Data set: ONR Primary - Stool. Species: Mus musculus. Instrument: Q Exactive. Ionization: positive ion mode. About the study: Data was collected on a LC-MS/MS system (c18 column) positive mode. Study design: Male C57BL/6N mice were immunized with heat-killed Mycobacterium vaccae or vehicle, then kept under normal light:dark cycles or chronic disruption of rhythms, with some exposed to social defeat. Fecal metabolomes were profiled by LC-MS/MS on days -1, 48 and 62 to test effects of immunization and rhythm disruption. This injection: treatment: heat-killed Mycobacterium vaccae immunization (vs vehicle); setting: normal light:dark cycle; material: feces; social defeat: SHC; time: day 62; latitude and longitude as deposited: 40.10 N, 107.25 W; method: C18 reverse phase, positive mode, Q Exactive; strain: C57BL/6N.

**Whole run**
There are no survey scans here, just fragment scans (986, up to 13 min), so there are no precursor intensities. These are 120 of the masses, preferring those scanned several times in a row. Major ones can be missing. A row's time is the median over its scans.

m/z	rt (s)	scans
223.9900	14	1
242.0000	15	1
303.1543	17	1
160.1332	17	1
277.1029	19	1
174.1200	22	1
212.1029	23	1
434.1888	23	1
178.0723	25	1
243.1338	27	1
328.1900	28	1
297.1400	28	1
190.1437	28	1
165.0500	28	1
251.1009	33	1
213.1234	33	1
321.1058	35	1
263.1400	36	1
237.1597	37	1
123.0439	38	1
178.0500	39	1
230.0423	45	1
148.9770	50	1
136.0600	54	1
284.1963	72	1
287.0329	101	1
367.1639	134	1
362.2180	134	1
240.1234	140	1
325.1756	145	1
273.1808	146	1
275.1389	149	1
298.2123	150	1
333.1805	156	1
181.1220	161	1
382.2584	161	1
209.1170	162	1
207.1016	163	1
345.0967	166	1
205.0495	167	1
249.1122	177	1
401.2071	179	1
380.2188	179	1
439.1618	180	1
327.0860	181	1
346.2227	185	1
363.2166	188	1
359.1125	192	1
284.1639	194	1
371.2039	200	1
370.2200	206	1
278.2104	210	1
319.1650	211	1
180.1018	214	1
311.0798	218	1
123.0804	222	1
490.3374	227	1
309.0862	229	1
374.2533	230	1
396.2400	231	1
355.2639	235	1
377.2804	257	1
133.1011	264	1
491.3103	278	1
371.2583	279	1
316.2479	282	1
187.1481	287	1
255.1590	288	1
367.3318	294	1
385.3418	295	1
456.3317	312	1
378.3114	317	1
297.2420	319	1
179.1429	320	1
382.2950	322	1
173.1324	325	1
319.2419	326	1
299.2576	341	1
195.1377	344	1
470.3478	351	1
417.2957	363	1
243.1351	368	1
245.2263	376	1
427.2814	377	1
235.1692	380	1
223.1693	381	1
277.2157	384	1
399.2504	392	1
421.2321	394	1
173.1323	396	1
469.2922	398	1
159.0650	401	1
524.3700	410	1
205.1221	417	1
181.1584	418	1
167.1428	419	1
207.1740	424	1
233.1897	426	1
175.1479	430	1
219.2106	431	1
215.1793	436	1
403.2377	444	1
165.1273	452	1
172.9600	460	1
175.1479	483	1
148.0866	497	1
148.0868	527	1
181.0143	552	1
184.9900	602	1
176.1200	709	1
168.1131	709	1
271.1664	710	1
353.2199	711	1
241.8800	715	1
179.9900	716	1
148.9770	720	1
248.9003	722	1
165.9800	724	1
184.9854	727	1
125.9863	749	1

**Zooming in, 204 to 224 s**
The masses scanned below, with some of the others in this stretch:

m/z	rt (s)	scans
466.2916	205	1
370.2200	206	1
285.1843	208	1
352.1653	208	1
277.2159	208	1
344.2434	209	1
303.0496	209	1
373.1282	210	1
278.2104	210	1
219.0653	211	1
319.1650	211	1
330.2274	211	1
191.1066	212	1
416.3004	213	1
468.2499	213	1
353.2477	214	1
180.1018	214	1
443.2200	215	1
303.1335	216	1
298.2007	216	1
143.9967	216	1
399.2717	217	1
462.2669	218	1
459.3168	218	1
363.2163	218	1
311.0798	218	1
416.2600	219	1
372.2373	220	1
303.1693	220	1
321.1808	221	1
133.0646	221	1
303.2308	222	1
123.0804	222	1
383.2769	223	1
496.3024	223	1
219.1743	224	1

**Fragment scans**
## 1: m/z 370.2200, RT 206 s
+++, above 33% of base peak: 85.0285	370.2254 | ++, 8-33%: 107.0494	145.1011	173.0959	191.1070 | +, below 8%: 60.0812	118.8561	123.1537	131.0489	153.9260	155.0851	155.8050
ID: Low-mass fragments fit 155.0851 C12H11+, 145.1011 C11H13+, 107.0494 C7H7O+, 85.0285 C4H5O2+, 60.0812 C3H10N+. Tentative formulas, best first: C17H33NNaO6+, score 0.19.

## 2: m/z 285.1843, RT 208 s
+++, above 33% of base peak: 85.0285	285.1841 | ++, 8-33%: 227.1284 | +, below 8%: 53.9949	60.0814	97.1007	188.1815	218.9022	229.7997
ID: Ion C19H25O2+, likely [M+H]+ of C19H24O2; structure open. Estimated probability 0.83.

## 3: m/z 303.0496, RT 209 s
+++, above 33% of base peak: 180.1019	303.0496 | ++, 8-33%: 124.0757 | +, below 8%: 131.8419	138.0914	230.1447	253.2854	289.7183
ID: Low-mass fragments fit 124.0757 C7H10NO+.

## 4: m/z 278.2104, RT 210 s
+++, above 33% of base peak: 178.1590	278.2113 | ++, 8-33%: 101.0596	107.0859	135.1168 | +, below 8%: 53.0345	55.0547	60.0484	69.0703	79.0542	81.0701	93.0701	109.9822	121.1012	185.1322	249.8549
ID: Low-mass fragments fit 135.1168 C10H15+, 121.1012 C9H13+, 107.0859 C8H11+, 101.0596 C5H9O2+, 55.0547 C4H7+. Tentative formulas, best first: C17H28NO2+, score 0.46.

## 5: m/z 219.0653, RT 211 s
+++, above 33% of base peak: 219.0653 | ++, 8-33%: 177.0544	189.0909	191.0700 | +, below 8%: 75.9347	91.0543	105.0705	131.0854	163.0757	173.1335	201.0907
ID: Mass differences fit CO to 191.0700, C2H2O to 177.0544. Ion formula probably C12H11O4+. Estimated probability 0.73.

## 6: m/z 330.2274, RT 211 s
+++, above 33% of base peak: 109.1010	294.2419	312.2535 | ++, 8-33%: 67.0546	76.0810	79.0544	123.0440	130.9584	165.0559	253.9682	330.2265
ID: Composition C17H32NO5+; not identified further. This scan alone may not settle the call.

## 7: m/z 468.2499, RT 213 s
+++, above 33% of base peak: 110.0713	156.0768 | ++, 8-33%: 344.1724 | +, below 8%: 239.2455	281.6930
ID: Low-mass fragments fit 156.0768 C6H10N3O2+, 110.0713 C5H8N3+. Tentative formulas, best first: C26H34N3O5+, score 0.08.

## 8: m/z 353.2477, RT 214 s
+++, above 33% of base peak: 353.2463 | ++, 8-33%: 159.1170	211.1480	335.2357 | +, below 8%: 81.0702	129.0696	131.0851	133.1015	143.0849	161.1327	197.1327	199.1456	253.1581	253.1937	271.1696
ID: Ion formula probably C24H33O2+. Estimated probability 0.78. Class: Steroids and steroid derivatives.

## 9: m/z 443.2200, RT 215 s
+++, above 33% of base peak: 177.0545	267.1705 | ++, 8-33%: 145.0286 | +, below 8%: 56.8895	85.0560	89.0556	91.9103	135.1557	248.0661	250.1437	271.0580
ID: Tentative formulas, best first: C21H35N2O6S+, score 0.12.

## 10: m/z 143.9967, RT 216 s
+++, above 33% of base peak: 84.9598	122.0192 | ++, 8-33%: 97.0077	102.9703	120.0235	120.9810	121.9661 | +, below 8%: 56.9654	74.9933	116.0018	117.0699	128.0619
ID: Likely inorganic or metal-containing ion. This scan alone may not settle the call. Estimated probability 0.78.

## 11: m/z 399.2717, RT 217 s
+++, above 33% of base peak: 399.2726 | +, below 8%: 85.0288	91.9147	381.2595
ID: Ion formula probably C20H40NaO6+. Estimated probability 0.81.
Candidates for C20H40O6 [M+Na]+, with the chance of each: 2-(hydroxymethyl)-6-tetradecoxyoxane-3,4,5-triol, CCCCCCCCCCCCCCOC1OC(CO)C(O)C(O)C1O, p=35% | none of these, p=65%

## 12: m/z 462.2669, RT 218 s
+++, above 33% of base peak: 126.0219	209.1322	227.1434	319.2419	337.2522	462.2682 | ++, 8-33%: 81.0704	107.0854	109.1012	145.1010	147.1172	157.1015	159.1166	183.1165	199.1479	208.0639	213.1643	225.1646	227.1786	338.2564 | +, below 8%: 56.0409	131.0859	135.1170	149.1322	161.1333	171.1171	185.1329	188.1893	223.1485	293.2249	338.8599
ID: Ion formula probably C26H40NO4S+. Estimated probability 0.64.

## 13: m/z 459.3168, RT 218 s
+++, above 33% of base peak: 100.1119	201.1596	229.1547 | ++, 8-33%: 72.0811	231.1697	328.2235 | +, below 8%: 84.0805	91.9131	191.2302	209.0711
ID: Ion formula probably C22H43N4O6+. Estimated probability 0.68.

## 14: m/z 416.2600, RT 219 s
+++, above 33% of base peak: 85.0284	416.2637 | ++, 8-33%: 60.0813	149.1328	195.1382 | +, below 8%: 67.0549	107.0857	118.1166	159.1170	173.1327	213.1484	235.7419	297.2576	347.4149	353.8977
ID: Low-mass fragments fit 173.1327 C13H17+, 159.1170 C12H15+, 149.1328 C11H17+, 85.0284 C4H5O2+, 60.0813 C3H10N+.

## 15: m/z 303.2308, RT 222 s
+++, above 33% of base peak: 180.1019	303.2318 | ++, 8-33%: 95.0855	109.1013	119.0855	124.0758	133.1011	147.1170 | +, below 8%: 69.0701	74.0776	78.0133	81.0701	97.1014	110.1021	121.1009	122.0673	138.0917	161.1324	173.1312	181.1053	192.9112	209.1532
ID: Composition C20H31O2+; not identified further. This scan alone may not settle the call.

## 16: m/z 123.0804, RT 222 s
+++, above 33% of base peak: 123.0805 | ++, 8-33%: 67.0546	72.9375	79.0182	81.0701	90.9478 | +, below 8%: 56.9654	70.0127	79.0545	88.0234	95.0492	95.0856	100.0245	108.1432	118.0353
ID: Mass differences fit CO to 95.0856, C2H4 to 95.0492, C2H2O to 81.0701. Ion C8H11O+, likely [M+H]+ of C8H10O; structure open. Estimated probability 0.98.

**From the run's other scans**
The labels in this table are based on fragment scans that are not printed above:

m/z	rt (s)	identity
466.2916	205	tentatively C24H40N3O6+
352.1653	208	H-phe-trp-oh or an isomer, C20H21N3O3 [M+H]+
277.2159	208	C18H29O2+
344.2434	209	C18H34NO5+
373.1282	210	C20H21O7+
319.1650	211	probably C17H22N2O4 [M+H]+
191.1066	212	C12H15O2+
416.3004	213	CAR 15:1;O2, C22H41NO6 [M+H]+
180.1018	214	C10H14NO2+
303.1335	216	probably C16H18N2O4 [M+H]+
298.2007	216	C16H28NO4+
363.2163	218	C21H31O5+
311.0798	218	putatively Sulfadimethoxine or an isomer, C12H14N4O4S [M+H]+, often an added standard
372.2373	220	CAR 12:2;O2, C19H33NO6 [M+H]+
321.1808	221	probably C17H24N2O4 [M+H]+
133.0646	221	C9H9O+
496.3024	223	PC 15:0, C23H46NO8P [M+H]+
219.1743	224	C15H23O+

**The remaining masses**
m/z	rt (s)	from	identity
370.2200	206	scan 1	not assigned
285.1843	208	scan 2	probably C19H24O2 [M+H]+
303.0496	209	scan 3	not assigned
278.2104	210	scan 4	not assigned
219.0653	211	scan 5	tentatively C12H11O4+
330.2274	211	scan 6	probably C17H32NO5+
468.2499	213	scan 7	not assigned
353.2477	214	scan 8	tentatively C24H33O2+
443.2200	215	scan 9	not assigned
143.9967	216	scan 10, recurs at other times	probably an inorganic or metal-containing ion (perhaps background, or a peak's tail)
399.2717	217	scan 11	tentatively C20H40NaO6+
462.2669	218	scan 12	tentatively C26H40NO4S+
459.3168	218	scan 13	tentatively C22H43N4O6+
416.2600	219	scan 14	not assigned
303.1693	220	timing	probably [M+H-H2O]+ of the molecule that gives 321.1808 (C17H24N2O4)
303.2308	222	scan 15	probably C20H31O2+
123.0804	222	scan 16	probably C8H10O [M+H]+
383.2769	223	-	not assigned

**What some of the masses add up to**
- At 221 s, 2 masses probably come from one molecule, C17H24N2O4: 321.1808 [M+H]+ and 303.1693 [M+H-H2O]+.